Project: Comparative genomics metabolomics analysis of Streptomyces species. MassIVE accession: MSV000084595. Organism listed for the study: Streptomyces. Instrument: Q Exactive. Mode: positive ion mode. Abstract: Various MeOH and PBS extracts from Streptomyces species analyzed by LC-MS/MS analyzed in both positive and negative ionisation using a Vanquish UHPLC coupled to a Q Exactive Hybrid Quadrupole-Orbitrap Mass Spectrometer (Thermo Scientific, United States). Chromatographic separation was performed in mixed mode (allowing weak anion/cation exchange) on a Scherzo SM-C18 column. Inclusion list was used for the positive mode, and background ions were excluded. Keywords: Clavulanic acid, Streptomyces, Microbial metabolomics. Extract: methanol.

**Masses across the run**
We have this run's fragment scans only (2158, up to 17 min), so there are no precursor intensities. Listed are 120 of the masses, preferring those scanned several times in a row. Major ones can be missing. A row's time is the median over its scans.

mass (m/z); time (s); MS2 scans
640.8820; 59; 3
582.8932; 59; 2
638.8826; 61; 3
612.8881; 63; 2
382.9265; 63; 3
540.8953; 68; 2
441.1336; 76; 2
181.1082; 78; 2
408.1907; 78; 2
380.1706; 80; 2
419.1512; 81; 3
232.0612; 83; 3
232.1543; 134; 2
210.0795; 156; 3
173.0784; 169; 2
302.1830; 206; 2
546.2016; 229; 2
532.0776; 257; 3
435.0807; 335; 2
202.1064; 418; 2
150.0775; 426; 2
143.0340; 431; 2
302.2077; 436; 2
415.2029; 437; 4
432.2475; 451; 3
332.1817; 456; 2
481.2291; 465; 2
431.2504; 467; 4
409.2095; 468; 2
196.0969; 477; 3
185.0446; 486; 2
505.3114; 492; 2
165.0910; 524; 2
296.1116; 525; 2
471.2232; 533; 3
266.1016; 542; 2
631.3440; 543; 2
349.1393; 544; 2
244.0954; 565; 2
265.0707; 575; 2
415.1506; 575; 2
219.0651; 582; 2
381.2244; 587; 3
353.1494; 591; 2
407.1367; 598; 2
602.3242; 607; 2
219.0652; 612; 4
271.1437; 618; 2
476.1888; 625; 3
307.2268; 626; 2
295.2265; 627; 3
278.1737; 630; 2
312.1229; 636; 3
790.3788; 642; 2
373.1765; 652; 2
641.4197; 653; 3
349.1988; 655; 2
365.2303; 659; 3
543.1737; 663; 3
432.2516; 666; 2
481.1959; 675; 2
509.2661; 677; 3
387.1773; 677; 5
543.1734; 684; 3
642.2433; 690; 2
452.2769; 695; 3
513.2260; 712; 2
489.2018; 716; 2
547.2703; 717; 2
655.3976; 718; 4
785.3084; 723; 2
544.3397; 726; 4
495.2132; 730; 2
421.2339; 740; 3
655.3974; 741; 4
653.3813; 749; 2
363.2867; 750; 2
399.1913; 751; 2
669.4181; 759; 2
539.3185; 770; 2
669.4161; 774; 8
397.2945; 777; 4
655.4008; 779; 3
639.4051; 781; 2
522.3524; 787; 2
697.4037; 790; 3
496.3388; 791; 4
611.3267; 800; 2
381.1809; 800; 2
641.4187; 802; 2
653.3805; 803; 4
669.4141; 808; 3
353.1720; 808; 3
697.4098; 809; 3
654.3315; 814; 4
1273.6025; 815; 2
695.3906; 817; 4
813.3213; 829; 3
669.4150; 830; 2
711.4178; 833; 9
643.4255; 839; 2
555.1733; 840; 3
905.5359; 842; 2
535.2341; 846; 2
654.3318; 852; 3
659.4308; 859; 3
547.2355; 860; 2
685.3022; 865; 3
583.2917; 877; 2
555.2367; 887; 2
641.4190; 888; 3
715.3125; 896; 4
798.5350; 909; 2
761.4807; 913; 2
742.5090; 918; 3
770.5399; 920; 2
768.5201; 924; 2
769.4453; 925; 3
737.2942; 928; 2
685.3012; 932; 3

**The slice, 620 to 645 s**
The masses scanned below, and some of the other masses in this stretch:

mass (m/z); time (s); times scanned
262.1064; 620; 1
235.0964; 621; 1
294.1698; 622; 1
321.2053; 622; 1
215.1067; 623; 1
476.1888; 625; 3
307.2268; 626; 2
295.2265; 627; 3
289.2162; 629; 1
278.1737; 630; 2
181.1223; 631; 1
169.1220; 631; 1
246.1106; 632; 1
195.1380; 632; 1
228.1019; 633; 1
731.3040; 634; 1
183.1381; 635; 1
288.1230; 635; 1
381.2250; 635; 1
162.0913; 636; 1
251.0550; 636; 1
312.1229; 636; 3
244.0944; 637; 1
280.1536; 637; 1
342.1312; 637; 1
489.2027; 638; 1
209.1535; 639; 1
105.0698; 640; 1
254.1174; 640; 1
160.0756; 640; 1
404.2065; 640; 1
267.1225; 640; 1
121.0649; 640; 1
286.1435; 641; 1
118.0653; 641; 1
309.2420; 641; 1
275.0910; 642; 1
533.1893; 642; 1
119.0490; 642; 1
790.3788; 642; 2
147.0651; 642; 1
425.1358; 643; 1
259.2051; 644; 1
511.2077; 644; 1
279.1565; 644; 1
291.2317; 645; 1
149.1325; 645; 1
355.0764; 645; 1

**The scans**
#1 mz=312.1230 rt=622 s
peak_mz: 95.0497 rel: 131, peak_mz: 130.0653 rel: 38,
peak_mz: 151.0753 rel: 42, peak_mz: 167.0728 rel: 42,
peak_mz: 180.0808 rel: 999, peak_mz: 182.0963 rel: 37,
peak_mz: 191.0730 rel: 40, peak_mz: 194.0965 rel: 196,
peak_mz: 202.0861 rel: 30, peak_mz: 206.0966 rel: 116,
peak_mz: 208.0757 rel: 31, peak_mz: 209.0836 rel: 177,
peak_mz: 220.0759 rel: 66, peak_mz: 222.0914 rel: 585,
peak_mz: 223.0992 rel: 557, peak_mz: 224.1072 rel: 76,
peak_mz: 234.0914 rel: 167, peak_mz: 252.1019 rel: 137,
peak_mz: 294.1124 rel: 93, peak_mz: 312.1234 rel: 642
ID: Ion formula C18H18NO4+; adduct and structure open. (p = 1.00)

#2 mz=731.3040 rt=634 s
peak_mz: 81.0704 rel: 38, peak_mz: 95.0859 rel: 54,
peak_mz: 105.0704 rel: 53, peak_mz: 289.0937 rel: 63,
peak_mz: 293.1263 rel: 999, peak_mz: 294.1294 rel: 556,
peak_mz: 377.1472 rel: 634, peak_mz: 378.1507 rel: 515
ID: By mass alone: 105.0704 C8H9+, 95.0859 C7H11+.

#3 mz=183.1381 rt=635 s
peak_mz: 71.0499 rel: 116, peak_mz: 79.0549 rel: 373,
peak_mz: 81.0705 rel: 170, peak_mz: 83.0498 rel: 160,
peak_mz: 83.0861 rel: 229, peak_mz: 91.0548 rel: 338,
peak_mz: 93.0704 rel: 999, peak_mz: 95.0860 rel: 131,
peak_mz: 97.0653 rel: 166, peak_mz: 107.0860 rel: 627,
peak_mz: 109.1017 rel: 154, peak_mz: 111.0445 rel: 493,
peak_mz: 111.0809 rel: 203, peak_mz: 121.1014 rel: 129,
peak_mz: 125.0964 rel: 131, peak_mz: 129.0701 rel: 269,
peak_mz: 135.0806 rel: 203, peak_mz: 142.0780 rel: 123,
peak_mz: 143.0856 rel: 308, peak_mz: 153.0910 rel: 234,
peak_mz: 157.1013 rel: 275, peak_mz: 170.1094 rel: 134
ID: Ion formula C11H19O2+; adduct and structure open. (p = 0.99)

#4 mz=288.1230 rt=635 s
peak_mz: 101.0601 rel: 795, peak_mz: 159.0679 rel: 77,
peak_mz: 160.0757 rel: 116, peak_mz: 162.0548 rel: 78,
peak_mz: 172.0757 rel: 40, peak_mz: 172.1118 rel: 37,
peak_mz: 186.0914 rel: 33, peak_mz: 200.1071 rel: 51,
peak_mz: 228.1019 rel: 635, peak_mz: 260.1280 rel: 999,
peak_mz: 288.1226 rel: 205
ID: Ion formula C16H18NO4+; adduct and structure open. (p = 0.99)

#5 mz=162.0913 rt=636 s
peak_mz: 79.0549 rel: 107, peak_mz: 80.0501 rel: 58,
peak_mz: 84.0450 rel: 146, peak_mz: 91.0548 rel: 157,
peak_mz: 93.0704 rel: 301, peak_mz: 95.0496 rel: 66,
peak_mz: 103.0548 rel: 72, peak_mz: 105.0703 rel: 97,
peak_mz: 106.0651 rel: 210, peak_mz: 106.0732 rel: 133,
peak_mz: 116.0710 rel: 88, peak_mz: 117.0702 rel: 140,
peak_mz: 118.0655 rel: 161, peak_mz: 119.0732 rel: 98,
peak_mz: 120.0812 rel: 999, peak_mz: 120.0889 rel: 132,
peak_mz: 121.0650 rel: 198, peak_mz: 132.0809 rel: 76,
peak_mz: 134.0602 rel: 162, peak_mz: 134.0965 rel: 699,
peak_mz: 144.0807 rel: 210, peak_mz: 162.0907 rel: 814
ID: Ion formula C10H12NO+; adduct and structure open. (p = 1.00)

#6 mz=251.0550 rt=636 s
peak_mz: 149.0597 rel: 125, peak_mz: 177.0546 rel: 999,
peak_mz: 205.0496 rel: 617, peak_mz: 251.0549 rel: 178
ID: C12H11O6+; most likely C12H10O6 as [M+H]+. No structure assigned. (p = 0.90).
Possible structures for C12H10O6 [M+H]+ (probability):
  (8-hydroxy-6-methoxy-1-oxoisochromen-3-yl)methyl formate, COc1cc(O)c2c(=O)oc(COC=O)cc2c1 0.16
  7-ethyl-3,5,6,8-tetrahydroxynaphthalene-1,2-dione, CCc1c(O)c(O)c2c(c1O)C(=O)C(=O)C(O)=C2 0.06
  2-(8-hydroxy-6-methoxy-1-oxo-1H-isochromen-3-yl)acetic acid, COc1cc(O)c2c(=O)oc(CC(=O)O)cc2c1 0.04
  not listed 0.74

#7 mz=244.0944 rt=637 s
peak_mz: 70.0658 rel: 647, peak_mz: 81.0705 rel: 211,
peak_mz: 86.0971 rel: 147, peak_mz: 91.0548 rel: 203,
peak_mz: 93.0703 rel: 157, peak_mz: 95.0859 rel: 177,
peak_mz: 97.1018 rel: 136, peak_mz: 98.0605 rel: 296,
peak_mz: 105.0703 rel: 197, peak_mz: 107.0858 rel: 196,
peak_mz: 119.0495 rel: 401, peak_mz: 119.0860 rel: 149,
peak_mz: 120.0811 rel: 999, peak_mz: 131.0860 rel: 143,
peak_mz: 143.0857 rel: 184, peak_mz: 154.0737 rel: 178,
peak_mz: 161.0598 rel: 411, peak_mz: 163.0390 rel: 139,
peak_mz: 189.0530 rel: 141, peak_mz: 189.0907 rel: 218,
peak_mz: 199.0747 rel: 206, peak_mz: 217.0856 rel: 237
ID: Ion formula C12H15NNaO3+; adduct and structure open. This ion alone may not settle the call. (p = 0.91)

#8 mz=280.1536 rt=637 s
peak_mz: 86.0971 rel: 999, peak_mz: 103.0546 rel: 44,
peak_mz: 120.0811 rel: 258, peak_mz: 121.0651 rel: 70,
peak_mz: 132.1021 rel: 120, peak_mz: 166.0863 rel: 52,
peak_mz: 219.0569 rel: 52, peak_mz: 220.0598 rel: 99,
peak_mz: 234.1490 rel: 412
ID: Ion formula C15H22NO4+; adduct and structure open. (p = 1.00) Class: Carboxylic acids and derivatives.

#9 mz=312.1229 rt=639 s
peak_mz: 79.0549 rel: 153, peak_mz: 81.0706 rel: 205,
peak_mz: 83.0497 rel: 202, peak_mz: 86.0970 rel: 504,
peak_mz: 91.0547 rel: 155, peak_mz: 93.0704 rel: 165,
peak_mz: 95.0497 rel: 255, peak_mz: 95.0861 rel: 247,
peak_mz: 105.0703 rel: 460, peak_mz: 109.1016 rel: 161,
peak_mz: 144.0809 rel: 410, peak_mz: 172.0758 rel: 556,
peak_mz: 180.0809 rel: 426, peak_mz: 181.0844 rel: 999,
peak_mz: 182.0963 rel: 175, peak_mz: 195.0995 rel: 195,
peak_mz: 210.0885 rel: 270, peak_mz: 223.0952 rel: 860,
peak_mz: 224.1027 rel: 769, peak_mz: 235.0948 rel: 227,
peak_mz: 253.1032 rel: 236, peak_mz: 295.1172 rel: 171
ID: Best ion formula, uncertain: C18H18NO4+. (p = 0.65)

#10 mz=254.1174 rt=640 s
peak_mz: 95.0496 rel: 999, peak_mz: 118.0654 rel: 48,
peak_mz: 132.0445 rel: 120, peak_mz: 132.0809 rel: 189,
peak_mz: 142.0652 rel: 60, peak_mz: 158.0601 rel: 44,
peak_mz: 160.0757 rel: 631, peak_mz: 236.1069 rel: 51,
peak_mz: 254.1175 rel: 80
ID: Ion formula C16H16NO2+; adduct and structure open. (p = 0.99)

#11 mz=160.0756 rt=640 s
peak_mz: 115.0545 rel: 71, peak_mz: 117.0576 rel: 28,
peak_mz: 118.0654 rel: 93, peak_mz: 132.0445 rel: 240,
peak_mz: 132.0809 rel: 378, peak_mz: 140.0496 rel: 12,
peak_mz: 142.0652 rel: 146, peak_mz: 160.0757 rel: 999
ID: Ion formula C10H10NO+; adduct and structure open. (p = 1.00)

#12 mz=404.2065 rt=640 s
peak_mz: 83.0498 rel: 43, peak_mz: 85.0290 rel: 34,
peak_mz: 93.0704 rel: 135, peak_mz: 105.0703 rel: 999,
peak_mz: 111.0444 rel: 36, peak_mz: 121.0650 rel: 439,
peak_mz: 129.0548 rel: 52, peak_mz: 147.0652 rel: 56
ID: C22H30NO6+; most likely C22H26O6 as [M+NH4]+. No structure assigned. (p = 0.97).
Possible structures for C22H26O6 [M+NH4]+ (probability):
  Cc1ccc(C2OC3COC(c4ccc(C)cc4)OC3C(C(O)CO)O2)cc1 0.47
  Cc1ccc(C2OCC(C(O)C(O)C3COC(c4ccc(C)cc4)O3)O2)cc1 0.09
  Cc1ccccc1C1OC2COC(c3ccccc3C)OC2C(C(O)CO)O1 0.04
  Cc1ccc(C2OCC(C3OC(c4ccc(C)cc4)OC3C(O)CO)O2)cc1 0.03
  not listed 0.37

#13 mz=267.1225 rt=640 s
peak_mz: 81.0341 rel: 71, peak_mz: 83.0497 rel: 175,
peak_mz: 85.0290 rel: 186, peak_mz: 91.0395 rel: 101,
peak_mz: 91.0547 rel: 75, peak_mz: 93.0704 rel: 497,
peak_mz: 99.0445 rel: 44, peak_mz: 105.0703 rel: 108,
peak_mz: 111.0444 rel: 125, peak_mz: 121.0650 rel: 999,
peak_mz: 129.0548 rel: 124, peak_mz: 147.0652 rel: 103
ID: Ion formula C14H19O5+; adduct and structure open. (p = 1.00)

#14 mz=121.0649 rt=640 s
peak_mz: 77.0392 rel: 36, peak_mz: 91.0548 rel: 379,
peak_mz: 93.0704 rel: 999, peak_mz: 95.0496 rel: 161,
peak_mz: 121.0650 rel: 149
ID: Ion formula C8H9O+; adduct and structure open. (p = 1.00) Class: Benzene and substituted derivatives.

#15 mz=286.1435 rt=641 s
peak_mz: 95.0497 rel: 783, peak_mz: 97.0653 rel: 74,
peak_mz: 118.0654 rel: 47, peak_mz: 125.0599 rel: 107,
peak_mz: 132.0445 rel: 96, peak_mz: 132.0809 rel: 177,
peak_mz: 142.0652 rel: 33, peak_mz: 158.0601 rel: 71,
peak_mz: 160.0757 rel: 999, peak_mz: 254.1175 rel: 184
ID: C17H20NO3+; most likely C17H19NO3 as [M+H]+. No structure assigned. (p = 0.95) Class: Indoles and derivatives.

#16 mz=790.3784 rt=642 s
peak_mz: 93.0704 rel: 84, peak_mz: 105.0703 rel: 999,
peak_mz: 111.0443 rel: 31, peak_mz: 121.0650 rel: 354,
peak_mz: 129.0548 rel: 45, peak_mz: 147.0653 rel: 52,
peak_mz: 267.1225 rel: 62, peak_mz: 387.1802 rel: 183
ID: Elutes with scan 12, and together they fit one molecule, C22H26O6, as [M+NH4]+ there and [2M+NH4]+ here. That would make the ion C44H56NO12+.

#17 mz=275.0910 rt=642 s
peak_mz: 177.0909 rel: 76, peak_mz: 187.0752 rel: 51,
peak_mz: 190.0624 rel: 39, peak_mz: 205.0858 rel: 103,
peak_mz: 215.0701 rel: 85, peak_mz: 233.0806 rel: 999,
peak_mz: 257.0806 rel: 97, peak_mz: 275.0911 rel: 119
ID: Ion formula C15H15O5+; adduct and structure open. (p = 1.00)

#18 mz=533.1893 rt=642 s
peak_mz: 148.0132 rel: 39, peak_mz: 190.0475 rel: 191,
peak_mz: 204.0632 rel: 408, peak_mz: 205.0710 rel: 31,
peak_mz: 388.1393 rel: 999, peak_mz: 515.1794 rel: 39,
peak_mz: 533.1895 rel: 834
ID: Candidate ion formulas, none certain: C27H30N2NaO8+ 0.74. The first would be C27H30N2O8 as [M+Na]+.

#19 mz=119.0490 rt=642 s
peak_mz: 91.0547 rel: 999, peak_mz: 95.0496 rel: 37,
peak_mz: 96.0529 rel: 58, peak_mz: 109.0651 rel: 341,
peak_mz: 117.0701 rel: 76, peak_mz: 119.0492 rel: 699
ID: Ion formula C8H7O+; adduct and structure open. (p = 1.00)

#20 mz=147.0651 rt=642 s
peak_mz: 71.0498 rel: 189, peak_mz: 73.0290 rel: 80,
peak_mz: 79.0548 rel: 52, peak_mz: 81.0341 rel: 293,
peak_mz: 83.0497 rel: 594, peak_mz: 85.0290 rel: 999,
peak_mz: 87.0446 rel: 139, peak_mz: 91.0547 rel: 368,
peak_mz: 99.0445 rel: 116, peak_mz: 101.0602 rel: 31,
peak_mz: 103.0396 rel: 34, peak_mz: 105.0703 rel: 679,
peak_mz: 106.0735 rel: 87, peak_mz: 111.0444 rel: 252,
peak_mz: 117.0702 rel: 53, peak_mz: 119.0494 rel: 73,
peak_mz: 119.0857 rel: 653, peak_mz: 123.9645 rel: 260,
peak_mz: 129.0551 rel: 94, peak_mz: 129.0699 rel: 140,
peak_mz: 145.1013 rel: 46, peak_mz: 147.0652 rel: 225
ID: Ion formula C6H11O4+; adduct and structure open. (p = 1.00)

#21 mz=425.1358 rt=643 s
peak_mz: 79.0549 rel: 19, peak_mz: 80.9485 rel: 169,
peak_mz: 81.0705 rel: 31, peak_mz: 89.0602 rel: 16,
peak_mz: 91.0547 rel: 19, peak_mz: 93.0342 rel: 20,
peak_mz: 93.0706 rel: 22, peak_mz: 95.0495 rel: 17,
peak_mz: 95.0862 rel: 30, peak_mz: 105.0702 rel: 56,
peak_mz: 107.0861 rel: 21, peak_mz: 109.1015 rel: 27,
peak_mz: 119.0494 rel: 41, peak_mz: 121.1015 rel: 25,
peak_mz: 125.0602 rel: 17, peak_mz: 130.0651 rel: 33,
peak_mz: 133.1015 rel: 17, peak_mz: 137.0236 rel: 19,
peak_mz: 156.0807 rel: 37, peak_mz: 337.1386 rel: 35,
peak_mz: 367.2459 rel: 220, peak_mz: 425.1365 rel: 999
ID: Appears at about the same time as scan 12, and the two masses fit one molecule, C22H26O6, as [M+NH4]+ there and [M+K]+ here. That would make the ion C22H26KO6+.

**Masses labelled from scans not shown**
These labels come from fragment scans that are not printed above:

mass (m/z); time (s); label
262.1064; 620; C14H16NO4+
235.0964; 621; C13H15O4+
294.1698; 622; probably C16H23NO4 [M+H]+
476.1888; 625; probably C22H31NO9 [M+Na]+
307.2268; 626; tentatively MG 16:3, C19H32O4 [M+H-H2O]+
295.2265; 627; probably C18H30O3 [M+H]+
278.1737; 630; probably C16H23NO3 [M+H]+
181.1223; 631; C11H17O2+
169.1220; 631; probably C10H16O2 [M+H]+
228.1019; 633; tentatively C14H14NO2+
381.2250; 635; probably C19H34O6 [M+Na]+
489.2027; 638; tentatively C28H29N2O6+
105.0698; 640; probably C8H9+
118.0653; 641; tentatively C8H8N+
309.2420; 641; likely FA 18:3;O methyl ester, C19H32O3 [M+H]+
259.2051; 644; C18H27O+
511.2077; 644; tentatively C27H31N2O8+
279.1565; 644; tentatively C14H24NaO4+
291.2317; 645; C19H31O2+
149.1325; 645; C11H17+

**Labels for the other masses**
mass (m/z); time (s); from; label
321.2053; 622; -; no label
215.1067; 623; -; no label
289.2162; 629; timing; probably [M+H-2H2O]+ of the molecule that gives 307.2268 (tentatively MG 16:3)
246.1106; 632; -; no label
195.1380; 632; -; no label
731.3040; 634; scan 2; no label
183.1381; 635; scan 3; C11H19O2+
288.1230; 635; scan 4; C16H18NO4+
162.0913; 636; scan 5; C10H12NO+
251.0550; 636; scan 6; probably C12H10O6 [M+H]+
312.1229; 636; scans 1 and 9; C18H18NO4+
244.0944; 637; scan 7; probably C12H15NNaO3+
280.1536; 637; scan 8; C15H22NO4+
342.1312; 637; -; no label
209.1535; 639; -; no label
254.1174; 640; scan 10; C16H16NO2+
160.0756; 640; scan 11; C10H10NO+
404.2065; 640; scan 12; probably C22H26O6 [M+NH4]+
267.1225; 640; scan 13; C14H19O5+
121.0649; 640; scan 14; C8H9O+
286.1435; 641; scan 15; probably C17H19NO3 [M+H]+
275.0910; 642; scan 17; C15H15O5+
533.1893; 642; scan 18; no label
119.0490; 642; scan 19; C8H7O+
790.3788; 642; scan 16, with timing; probably [2M+NH4]+ of the molecule that gives 404.2065 (C22H26O6)
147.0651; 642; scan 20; C6H11O4+
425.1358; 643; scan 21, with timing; probably [M+K]+ of the molecule that gives 404.2065 (C22H26O6)
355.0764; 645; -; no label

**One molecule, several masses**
- At 626 s, 2 masses probably come from one molecule, tentatively MG 16:3 (C19H32O4): 307.2268 [M+H-H2O]+ and 289.2162 [M+H-2H2O]+.
- At 640 s, 3 masses probably come from one molecule, C22H26O6: 404.2065 [M+NH4]+, 425.1358 [M+K]+ and 790.3788 [2M+NH4]+.